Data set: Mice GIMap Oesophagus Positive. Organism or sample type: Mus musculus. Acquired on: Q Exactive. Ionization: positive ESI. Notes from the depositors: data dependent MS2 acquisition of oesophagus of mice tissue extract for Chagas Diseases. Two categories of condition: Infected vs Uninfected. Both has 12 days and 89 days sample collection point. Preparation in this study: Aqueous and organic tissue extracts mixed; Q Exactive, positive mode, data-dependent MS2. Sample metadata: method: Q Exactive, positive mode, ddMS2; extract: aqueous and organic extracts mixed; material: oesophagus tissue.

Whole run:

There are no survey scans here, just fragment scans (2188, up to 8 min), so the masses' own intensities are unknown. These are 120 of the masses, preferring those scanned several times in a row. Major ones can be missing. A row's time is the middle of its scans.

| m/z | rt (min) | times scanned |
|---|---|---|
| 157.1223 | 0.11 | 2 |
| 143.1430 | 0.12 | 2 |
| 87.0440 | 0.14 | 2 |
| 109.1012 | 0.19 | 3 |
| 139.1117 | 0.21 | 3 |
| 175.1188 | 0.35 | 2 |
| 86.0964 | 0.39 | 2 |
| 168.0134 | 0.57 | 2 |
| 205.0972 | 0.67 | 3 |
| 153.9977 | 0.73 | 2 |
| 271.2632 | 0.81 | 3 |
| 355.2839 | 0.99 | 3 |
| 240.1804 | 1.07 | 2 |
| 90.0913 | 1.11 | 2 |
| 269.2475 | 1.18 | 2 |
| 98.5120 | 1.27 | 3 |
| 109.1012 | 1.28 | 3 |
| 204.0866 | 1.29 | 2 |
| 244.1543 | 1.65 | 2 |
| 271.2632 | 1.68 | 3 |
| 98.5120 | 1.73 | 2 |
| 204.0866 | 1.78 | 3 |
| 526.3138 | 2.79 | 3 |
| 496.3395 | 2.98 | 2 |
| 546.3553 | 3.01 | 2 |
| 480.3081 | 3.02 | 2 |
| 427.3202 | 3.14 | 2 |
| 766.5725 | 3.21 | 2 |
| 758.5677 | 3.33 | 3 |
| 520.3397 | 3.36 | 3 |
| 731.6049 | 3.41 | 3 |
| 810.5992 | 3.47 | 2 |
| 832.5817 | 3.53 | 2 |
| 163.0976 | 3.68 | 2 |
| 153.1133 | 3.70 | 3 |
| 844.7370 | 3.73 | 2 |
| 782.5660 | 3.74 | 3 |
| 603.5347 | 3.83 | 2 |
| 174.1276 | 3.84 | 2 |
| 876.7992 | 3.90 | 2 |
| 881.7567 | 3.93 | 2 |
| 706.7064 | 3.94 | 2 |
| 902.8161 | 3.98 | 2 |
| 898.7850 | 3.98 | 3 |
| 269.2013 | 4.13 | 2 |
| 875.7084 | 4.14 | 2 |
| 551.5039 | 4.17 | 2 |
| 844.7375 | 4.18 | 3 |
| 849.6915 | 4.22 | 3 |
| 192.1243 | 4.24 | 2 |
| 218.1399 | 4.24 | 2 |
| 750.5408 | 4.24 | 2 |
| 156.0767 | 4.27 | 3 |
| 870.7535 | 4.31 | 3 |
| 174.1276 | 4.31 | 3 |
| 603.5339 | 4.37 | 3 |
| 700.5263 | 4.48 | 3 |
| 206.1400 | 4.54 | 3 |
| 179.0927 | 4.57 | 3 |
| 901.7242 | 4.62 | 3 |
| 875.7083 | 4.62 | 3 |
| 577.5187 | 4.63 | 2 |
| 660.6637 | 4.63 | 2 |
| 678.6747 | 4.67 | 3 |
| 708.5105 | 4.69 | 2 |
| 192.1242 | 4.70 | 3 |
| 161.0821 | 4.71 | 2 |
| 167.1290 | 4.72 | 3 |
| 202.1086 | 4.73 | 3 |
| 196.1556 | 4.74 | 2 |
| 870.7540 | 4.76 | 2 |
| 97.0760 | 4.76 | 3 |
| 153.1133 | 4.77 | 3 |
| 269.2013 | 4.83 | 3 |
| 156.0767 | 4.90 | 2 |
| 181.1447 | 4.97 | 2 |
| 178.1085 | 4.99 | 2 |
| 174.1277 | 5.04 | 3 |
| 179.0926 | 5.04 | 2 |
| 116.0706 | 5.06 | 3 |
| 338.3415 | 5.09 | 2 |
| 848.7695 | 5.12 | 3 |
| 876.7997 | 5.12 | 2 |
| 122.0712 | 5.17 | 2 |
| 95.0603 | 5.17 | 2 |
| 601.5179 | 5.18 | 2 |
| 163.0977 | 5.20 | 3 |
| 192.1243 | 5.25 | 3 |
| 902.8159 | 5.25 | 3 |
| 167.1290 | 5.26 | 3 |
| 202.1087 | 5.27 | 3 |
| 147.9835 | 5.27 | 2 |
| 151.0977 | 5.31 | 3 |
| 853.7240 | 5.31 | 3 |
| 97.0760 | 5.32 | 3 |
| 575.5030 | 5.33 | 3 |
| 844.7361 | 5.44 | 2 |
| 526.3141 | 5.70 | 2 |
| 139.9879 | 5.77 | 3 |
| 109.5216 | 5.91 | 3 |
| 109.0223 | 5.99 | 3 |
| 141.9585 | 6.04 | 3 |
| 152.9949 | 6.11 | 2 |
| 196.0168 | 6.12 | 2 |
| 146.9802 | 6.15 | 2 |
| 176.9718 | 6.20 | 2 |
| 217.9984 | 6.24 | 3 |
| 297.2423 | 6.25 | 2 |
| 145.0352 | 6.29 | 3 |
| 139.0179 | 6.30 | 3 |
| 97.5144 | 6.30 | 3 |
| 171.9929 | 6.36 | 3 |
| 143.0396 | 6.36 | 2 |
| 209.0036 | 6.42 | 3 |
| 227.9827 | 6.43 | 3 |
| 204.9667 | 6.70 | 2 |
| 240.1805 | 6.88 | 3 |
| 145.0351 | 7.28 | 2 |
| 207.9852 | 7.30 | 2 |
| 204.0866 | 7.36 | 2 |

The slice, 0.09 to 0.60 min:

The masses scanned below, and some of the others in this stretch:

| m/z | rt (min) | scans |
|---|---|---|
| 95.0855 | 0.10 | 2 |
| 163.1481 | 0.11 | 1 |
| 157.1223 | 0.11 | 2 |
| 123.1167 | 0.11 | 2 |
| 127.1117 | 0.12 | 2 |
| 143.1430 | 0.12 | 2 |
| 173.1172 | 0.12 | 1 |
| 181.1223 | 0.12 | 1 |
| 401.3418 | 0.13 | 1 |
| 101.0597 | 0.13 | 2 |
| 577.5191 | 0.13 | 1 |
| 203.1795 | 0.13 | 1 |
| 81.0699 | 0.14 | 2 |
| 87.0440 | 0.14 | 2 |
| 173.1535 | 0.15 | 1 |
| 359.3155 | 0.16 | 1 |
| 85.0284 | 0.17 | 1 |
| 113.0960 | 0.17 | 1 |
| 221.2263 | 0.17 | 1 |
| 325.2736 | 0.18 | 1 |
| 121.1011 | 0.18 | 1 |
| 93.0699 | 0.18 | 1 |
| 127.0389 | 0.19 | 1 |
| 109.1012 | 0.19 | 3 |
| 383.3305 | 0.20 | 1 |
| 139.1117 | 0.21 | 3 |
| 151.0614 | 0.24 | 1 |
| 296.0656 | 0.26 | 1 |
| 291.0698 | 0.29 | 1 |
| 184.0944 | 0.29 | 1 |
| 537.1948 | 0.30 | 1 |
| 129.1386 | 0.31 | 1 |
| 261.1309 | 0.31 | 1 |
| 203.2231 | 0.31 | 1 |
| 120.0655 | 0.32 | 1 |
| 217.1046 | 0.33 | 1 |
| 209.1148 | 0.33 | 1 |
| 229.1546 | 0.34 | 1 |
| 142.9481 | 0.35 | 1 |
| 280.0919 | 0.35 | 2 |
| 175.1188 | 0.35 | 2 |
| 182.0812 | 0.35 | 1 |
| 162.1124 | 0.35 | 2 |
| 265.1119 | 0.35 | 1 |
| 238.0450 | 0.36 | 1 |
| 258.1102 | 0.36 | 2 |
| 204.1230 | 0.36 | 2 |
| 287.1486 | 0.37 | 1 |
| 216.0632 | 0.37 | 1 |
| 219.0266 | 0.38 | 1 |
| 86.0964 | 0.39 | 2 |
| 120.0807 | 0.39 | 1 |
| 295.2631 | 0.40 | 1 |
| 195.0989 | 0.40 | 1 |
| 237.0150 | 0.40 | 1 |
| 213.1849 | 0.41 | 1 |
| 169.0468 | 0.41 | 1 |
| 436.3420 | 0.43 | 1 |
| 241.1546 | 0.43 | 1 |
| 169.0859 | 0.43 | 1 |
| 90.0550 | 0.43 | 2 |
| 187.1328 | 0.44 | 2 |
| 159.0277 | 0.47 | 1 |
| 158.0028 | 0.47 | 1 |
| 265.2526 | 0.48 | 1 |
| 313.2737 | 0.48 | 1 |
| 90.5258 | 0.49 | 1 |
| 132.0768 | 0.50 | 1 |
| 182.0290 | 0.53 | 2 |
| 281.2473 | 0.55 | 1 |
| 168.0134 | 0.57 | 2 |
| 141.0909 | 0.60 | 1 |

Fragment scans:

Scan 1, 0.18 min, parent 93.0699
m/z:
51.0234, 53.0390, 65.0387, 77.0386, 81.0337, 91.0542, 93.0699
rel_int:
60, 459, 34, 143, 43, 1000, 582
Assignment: The ion is C7H9+.

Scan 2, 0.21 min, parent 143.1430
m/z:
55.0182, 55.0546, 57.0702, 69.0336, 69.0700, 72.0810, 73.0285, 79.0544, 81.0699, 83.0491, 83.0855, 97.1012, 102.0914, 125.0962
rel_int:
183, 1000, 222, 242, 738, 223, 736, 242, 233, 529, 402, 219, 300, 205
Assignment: Likely formula C9H18O ([M+H]+, ion C9H19O+).

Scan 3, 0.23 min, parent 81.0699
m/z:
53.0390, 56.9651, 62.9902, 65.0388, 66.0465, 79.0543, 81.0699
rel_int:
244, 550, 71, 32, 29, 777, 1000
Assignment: The ion is C6H9+.

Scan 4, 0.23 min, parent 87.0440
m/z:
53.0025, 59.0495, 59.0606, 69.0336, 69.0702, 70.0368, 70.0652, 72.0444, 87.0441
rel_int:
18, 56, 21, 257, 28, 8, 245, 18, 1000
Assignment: Neutral losses: H2O to 69.0336, CO to 59.0495. Low-mass fragments fit 69.0336 C4H5O+, 59.0495 C3H7O+.

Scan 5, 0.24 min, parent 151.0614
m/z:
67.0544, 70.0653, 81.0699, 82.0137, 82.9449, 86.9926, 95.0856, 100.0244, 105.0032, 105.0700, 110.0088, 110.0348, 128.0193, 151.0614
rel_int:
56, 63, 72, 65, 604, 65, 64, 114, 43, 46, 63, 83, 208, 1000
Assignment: Tentative composition C6H7N4O+.

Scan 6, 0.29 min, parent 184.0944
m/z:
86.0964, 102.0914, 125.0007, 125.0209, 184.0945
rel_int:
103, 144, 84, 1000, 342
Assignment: Tentatively Carnitine, C[N+](C)(C)CC(O)CC(=O)O (C7H15NO3, [M+Na]+). Estimated probability 0.64.
Annotated peaks: 184.0945 = C7H15NNaO3+ precursor; 125.0209 = C4H6NaO3+ loss of C3H9N; 102.0914 = C5H12NO+ loss of C2H3NaO2; 86.0964 = C5H12N+ loss of C2H3NaO3
Chance of each structure for C7H16NO3 [M+Na]+: 0.64 Carnitine, C[N+](C)(C)CC(O)CC(=O)O; 0.36 not listed

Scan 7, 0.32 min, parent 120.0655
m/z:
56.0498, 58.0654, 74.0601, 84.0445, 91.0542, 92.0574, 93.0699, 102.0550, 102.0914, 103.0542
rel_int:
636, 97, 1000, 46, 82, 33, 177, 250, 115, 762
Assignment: Tentatively threonine, CC(O)C(N)C(=O)O (C4H9NO3, [M+H]+). Estimated probability 0.59. Likely class: Carboxylic acids and derivatives.
Annotated peaks: 102.0550 = C4H8NO2+ loss of H2O; 84.0445 = C4H6NO+ loss of 2 H2O; 74.0601 = C3H8NO+ loss of CH2O2; 58.0654 = C3H8N+ loss of CH2O3; 56.0498 = C3H6N+ loss of CH2O2 + H2O
Chance of each structure for C4H9NO3 [M+H]+: 0.59 threonine, CC(O)C(N)C(=O)O; 0.07 O=C(O)CNCCO; 0.34 not listed

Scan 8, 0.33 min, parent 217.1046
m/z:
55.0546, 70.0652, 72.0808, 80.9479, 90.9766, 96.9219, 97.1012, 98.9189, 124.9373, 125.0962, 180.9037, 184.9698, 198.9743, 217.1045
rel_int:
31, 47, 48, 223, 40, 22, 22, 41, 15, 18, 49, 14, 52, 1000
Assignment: Low-mass fragments fit 72.0808 C4H10N+, 70.0652 C4H8N+, 55.0546 C4H7+.

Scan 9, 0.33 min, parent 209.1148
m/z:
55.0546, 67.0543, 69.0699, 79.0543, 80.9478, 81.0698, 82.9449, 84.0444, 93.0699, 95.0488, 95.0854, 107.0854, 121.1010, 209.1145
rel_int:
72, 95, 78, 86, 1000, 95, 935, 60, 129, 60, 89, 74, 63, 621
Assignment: The ion is C10H18NaO3+. This ion alone may not settle the call. Some main peaks are unassigned, so the spectrum may be mixed.

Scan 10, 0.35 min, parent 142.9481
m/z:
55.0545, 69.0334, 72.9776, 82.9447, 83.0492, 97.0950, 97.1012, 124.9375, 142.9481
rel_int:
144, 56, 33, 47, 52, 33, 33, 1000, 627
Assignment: Neutral losses: H2O to 124.9375.

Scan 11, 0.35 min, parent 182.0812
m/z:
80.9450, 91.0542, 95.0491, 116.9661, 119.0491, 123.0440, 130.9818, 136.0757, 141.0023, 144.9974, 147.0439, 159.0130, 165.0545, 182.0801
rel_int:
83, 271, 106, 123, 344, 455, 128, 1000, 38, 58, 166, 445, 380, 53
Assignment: [M+H]+ of C9H11NO3, probably Tyrosine, NC(Cc1ccc(O)cc1)C(=O)O. Estimated probability 0.87. Likely class: Carboxylic acids and derivatives.
Annotated peaks: 182.0801 = C9H12NO3+ precursor; 165.0545 = C9H9O3+ loss of NH3; 147.0439 = C9H7O2+ loss of H2O + NH3; 136.0757 = C8H10NO+ tyrosine immonium; 123.0440 = C7H7O2+ loss of C2H5NO; 119.0491 = C8H7O+ loss of CH5NO2; 95.0491 = C6H7O+ loss of C3H5NO2; 91.0542 = C7H7+ benzyl/tropylium
Chance of each structure for C9H11NO3 [M+H]+: 0.87 Tyrosine, NC(Cc1ccc(O)cc1)C(=O)O; 0.13 not listed

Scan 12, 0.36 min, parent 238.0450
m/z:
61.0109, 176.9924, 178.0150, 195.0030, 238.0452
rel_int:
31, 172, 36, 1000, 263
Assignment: Tentatively glycerol-3-phosphoethanolamine, NCCOP(=O)(O)OCC(O)CO (C5H14NO6P, [M+Na]+). Estimated probability 0.61. Likely class: Glycerophospholipids.
Annotated peaks: 238.0452 = C5H14NNaO6P+ precursor; 195.0030 = C3H9NaO6P+ loss of C2H5N; 176.9924 = C3H7NaO5P+ loss of C2H7NO
Chance of each structure for C5H14NO6P [M+Na]+: 0.61 glycerol-3-phosphoethanolamine, NCCOP(=O)(O)OCC(O)CO; 0.39 not listed

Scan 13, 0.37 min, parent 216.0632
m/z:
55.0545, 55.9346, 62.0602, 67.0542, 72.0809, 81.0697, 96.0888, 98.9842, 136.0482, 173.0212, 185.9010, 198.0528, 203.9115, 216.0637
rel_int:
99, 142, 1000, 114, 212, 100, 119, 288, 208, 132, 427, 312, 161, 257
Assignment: Elutes with scan 12, and the two masses fit one molecule, C5H14NO6P, as [M+Na]+ there and [M+H]+ here. [M+H]+ of C5H14NO6P, probably glycerol-3-phosphoethanolamine, NCCOP(=O)(O)OCC(O)CO. Estimated probability 0.85.
Annotated peaks: 216.0637 = C5H15NO6P+ precursor; 198.0528 = C5H13NO5P+ loss of H2O; 173.0212 = C3H10O6P+ loss of C2H5N; 98.9842 = H4O4P+; 72.0809 = C4H10N+; 67.0542 = C5H7+; 62.0602 = C2H8NO+; 55.0545 = C4H7+
Chance of each structure for C5H14NO6P [M+H]+: 0.85 glycerol-3-phosphoethanolamine, NCCOP(=O)(O)OCC(O)CO; 0.15 not listed

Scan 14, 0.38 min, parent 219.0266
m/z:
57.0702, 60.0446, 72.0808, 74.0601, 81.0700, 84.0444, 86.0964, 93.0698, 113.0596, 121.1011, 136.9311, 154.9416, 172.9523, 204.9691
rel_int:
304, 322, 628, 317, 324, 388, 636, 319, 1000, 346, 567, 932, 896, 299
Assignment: Low-mass fragments fit 84.0444 C4H6NO+, 74.0601 C3H8NO+, 60.0446 C2H6NO+.

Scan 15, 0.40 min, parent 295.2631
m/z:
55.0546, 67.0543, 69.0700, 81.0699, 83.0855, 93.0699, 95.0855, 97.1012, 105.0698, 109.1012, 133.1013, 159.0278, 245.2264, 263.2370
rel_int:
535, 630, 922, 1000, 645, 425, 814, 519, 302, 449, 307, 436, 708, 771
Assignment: Tentatively the lipid FA 18:1;O methyl ester (C19H36O3, [M+H-H2O]+). Estimated probability 0.66.
Annotated peaks: 263.2370 = C18H31O+ loss of CH4O; 245.2264 = C18H29+; 133.1013 = C10H13+; 109.1012 = C8H13+; 105.0698 = C8H9+; 97.1012 = C7H13+; 95.0855 = C7H11+; 93.0699 = C7H9+; 83.0855 = C6H11+; 81.0699 = C6H9+; 69.0700 = C5H9+; 67.0543 = C5H7+; 55.0546 = C4H7+

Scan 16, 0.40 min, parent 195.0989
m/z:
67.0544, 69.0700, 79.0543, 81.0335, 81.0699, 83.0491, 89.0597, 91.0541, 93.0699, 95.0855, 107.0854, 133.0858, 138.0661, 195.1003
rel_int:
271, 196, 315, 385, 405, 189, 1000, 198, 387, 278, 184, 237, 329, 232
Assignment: Low-mass fragments fit 138.0661 C6H8N3O+, 133.0858 C6H13O3+, 95.0855 C7H11+, 89.0597 C4H9O2+, 83.0491 C5H7O+, 81.0699 C6H9+, 69.0700 C5H9+, 67.0544 C5H7+.

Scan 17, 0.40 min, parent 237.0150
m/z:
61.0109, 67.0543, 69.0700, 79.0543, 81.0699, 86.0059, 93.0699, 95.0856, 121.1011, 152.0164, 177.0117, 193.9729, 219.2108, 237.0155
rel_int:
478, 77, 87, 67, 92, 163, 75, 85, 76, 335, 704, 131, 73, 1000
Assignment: Tentatively 2-(4,5-dihydro-1,3-thiazol-2-yl)-1,3-benzothiazol-6-ol, Oc1ccc2nc(C3=NCCS3)sc2c1 (C10H8N2OS2, [M+H]+). Estimated probability 0.51. Likely class: Benzothiazoles.
Annotated peaks: 237.0155 = C10H9N2OS2+ precursor; 177.0117 = C8H5N2OS+ loss of C2H4S; 152.0164 = C7H6NOS+ loss of C3H3NS; 86.0059 = C3H4NS+; 79.0543 = C6H7+; 61.0109 = C2H5S+
Chance of each structure for C10H8N2OS2 [M+H]+: 0.51 2-(4,5-dihydro-1,3-thiazol-2-yl)-1,3-benzothiazol-6-ol, Oc1ccc2nc(C3=NCCS3)sc2c1; 0.04 2-(4,5-dihydro-1,3-thiazol-2-yl)-1,2-benzothiazol-3-one, O=c1c2ccccc2sn1C1=NCCS1; 0.04 2-(4,5-dihydro-1,3-thiazol-2-yl)-1,3-benzothiazol-4-ol, Oc1cccc2sc(C3=NCCS3)nc12; 0.41 not listed

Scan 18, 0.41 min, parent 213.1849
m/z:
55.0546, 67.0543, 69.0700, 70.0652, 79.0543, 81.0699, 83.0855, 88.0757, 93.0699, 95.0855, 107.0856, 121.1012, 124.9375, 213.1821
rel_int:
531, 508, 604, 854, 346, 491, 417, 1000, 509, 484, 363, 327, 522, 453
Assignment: Low-mass fragments fit 95.0855 C7H11+, 83.0855 C6H11+, 81.0699 C6H9+, 69.0700 C5H9+, 67.0543 C5H7+, 55.0546 C4H7+.

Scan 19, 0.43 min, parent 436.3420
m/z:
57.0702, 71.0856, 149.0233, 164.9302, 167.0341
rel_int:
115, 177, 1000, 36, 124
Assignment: Likely formula C26H42O4 ([M+NH4]+, ion C26H46NO4+). Estimated probability 0.92. Likely class: Benzene and substituted derivatives.
Annotated peaks: 167.0341 = C8H7O4+; 149.0233 = C8H5O3+; 71.0856 = C5H11+; 57.0702 = C4H9+
Chance of each structure for C26H42O4 [M+NH4]+: 0.11 Dinonyl phthalate, CCCCCCCCCOC(=O)c1ccccc1C(=O)OCCCCCCCCC; 0.05 Octyl decyl phthalate, CCCCCCCCCCOC(=O)c1ccccc1C(=O)OCCCCCCCC; 0.04 1-O-heptyl 2-O-undecyl benzene-1,2-dicarboxylate, CCCCCCCCCCCOC(=O)c1ccccc1C(=O)OCCCCCCC; 0.03 bis(2-ethylheptyl) benzene-1,2-dicarboxylate, CCCCCC(CC)COC(=O)c1ccccc1C(=O)OCC(CC)CCCCC; 0.77 not listed

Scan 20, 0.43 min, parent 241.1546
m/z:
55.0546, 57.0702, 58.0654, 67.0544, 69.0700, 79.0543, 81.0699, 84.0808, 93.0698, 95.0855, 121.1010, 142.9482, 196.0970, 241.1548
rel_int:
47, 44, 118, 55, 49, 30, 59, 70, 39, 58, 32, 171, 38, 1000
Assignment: Tentative composition C12H21N2O3+. This scan alone may not settle the call. Estimated probability 0.69.
Annotated peaks: 241.1548 = C12H21N2O3+ precursor; 196.0970 = C10H14NO3+ loss of C2H7N; 121.1010 = C9H13+; 95.0855 = C7H11+; 93.0698 = C7H9+; 84.0808 = C5H10N+; 81.0699 = C6H9+; 79.0543 = C6H7+; 69.0700 = C5H9+; 67.0544 = C5H7+; 58.0654 = C3H8N+; 57.0702 = C4H9+; 55.0546 = C4H7+
Chance of each structure for C12H17NO3 [M+NH4]+: 0.27 Ethamivan, CCN(CC)C(=O)c1ccc(O)c(OC)c1; 0.73 not listed

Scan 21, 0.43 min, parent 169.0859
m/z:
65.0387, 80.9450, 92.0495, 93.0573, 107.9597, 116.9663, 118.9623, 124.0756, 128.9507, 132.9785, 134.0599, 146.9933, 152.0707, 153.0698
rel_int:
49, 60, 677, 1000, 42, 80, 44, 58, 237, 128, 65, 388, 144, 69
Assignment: Tentative composition C9H13O3+. The call may need more than this one scan. Some main peaks are unassigned, so the spectrum may be mixed.

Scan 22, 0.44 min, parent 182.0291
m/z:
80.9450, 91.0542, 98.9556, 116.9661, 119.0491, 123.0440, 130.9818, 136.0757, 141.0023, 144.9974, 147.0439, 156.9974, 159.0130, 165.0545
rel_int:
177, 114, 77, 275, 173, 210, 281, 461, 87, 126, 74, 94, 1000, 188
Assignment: Not annotated.

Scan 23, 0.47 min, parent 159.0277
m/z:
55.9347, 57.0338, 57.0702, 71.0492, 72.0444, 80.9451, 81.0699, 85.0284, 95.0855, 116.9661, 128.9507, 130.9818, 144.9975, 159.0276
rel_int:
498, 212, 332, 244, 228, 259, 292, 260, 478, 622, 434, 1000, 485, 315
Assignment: Neutral losses: C2H2O3 to 85.0284. Low-mass fragments fit 85.0284 C4H5O2+, 71.0492 C4H7O+, 57.0338 C3H5O+.

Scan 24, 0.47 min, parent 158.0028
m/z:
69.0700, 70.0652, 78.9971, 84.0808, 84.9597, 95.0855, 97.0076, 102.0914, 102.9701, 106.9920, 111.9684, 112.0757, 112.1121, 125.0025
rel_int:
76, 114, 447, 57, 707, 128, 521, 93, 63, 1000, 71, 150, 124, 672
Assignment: Likely calcium adduct ion: CaC6H4N3+. Estimated probability 0.67.

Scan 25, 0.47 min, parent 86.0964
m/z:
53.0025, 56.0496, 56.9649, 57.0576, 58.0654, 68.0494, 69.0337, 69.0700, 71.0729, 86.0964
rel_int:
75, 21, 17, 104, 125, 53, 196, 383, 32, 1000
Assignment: Likely formula C5H11N ([M+H]+, ion C5H12N+). Estimated probability 0.80.
Annotated peaks: 86.0964 = C5H12N+ precursor; 69.0700 = C5H9+ loss of NH3; 58.0654 = C3H8N+ loss of C2H4; 56.0496 = C3H6N+ loss of C2H6
Chance of each structure for C5H11N [M+H]+: 0.06 pentan-2-imine, CCCC(C)=N; 0.06 Piperidine, C1CCNCC1; 0.88 not listed

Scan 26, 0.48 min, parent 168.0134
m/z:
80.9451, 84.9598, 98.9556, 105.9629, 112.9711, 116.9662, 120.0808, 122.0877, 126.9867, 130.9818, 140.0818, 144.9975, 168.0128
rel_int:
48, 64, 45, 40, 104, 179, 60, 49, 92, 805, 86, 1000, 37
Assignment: Not annotated.

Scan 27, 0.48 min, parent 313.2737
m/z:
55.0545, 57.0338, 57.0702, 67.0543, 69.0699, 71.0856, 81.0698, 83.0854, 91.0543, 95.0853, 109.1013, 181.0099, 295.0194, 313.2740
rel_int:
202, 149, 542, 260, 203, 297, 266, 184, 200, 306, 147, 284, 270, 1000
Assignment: Tentatively the lipid MG 16:0 (C19H38O4, [M+H-H2O]+). Estimated probability 0.52.
Annotated peaks: 313.2740 = C19H37O3+ precursor; 109.1013 = C8H13+; 95.0853 = C7H11+; 91.0543 = C7H7+; 83.0854 = C6H11+; 81.0698 = C6H9+; 71.0856 = C5H11+; 69.0699 = C5H9+; 67.0543 = C5H7+; 57.0702 = C4H9+; 57.0338 = C3H5O+; 55.0545 = C4H7+

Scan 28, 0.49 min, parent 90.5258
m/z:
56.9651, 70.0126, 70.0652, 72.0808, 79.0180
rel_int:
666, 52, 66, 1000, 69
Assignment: No annotation.

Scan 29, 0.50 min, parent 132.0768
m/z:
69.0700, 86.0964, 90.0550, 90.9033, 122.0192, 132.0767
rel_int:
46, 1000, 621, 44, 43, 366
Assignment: The ion is C4H10N3O2+. Some main peaks are unassigned, so the spectrum may be mixed.

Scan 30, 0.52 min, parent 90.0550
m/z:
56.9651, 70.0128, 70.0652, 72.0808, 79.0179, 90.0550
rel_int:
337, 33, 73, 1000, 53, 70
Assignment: The ion is C3H8NO2+. May be an in-source fragment. Some main peaks are unassigned, so the spectrum may be mixed.

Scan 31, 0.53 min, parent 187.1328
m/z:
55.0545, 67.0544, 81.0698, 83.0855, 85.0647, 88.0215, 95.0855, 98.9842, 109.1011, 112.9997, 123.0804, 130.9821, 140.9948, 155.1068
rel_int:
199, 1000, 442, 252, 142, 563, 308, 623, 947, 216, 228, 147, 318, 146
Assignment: Likely formula C10H18O3 ([M+H]+, ion C10H19O3+). Estimated probability 0.84.
Annotated peaks: 155.1068 = C9H15O2+ loss of CH4O; 123.0804 = C8H11O+; 109.1011 = C8H13+ loss of C2H6O3; 95.0855 = C7H11+ loss of C3H8O3; 85.0647 = C5H9O+; 83.0855 = C6H11+; 81.0698 = C6H9+; 67.0544 = C5H7+; 55.0545 = C4H7+
Chance of each structure for C10H18O3 [M+H]+: 0.06 Methyl 9-oxononanoate, COC(=O)CCCCCCCC=O; 0.04 methyl 2-formyloctanoate, CCCCCCC(C=O)C(=O)OC; 0.90 not listed

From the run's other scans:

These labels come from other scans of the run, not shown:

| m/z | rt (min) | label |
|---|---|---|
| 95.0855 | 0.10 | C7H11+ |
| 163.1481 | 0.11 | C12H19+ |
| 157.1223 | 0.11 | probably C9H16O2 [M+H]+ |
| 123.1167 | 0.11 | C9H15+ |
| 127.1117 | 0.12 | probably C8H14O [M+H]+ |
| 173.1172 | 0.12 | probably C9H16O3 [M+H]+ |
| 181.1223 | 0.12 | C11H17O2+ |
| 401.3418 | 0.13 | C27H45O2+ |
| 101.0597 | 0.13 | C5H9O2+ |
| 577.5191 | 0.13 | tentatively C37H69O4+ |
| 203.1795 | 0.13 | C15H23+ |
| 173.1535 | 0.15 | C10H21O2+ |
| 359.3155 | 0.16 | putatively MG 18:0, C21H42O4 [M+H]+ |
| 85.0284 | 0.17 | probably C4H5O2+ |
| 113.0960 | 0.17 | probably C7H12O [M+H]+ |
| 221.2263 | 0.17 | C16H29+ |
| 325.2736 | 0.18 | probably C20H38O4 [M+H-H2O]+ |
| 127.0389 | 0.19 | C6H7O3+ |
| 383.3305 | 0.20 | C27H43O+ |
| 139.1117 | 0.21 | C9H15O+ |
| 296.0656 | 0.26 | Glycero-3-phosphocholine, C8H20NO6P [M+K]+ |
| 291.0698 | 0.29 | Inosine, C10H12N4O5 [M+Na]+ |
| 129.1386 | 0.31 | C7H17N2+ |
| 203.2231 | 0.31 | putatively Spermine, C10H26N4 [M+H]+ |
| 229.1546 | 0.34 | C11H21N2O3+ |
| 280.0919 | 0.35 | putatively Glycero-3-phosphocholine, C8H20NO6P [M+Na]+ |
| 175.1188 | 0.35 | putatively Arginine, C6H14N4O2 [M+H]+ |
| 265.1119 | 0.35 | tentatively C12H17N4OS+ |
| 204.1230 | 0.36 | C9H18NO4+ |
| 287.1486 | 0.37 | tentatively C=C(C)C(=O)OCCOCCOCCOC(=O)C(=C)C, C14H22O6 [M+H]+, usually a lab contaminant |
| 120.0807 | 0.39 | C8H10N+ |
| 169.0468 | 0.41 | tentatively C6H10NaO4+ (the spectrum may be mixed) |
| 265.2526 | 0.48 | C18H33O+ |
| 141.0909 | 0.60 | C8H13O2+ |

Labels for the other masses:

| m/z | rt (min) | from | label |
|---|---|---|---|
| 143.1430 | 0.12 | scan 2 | probably C9H18O [M+H]+ |
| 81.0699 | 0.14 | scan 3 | probably C6H9+ |
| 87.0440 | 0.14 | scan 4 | unknown |
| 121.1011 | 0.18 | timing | probably [M+H-2H2O]+ of the molecule that gives 157.1223 (C9H16O2) |
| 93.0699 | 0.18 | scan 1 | probably C7H9+ |
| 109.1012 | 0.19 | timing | probably [M+H-H2O]+ of the molecule that gives 127.1117 (C8H14O) |
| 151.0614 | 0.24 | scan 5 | tentatively C6H7N4O+ |
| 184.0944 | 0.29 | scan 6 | tentatively Carnitine, C7H15NO3 [M+Na]+ |
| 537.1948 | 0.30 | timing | probably [2M+Na]+ of the molecule that gives 280.0919 (putatively Glycero-3-phosphocholine) |
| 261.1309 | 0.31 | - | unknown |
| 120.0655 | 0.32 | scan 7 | tentatively threonine, C4H9NO3 [M+H]+ |
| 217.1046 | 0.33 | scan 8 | unknown |
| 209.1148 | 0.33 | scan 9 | probably C10H18NaO3+ (the spectrum may be mixed) |
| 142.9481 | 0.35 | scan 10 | unknown |
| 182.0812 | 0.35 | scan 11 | likely Tyrosine, C9H11NO3 [M+H]+ |
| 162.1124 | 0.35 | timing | probably [M+H]+ of the molecule that gives 184.0944 (tentatively Carnitine) |
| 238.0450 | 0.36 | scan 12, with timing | probably [M+Na]+ of the molecule that gives 216.0632 (likely glycerol-3-phosphoethanolamine) |
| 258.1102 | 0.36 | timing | probably [M+H]+ of the molecule that gives 280.0919 (putatively Glycero-3-phosphocholine) |
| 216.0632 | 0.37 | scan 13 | likely glycerol-3-phosphoethanolamine, C5H14NO6P [M+H]+ |
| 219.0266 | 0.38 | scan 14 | unknown |
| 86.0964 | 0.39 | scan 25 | probably C5H11N [M+H]+ |
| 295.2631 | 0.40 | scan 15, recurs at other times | tentatively FA 18:1;O methyl ester, C19H36O3 [M+H-H2O]+ (perhaps background, or a peak's tail) |
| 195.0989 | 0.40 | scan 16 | unknown |
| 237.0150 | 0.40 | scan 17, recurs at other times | tentatively 2-(4,5-dihydro-1,3-thiazol-2-yl)-1,3-benzothiazol-6-ol, C10H8N2OS2 [M+H]+ (perhaps background, or a peak's tail) |
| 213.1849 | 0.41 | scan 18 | unknown |
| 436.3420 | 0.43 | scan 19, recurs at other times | probably C26H42O4 [M+NH4]+ (perhaps background, or a peak's tail) |
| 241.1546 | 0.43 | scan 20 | tentatively C12H21N2O3+ |
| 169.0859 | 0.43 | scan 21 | tentatively C9H13O3+ (the spectrum may be mixed) |
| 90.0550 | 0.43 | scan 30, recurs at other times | probably C3H8NO2+ (the spectrum may be mixed) (perhaps background, or a peak's tail) |
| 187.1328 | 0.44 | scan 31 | probably C10H18O3 [M+H]+ |
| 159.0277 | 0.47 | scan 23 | unknown |
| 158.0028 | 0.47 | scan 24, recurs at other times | probably a calcium adduct ion (perhaps background, or a peak's tail) |
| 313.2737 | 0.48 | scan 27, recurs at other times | tentatively MG 16:0, C19H38O4 [M+H-H2O]+ (perhaps background, or a peak's tail) |
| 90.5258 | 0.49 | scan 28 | unknown |
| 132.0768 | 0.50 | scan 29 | probably C4H10N3O2+ (the spectrum may be mixed) |
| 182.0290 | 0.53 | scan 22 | unknown |
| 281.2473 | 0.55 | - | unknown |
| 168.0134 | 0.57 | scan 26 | unknown |

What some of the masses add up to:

- At 0.11 min, 2 masses probably come from one molecule, C9H16O2: 157.1223 [M+H]+ and 121.1011 [M+H-2H2O]+.
- At 0.12 min, 2 masses probably come from one molecule, C8H14O: 127.1117 [M+H]+ and 109.1012 [M+H-H2O]+.
- At 0.29 min, 2 masses probably come from one molecule, tentatively Carnitine (C7H15NO3): 184.0944 [M+Na]+ and 162.1124 [M+H]+.
- At 0.35 min, 3 masses probably come from one molecule, putatively Glycero-3-phosphocholine (C8H20NO6P): 280.0919 [M+Na]+, 258.1102 [M+H]+ and 537.1948 [2M+Na]+.
- At 0.37 min, 2 masses probably come from one molecule, likely glycerol-3-phosphoethanolamine (C5H14NO6P): 216.0632 [M+H]+ and 238.0450 [M+Na]+.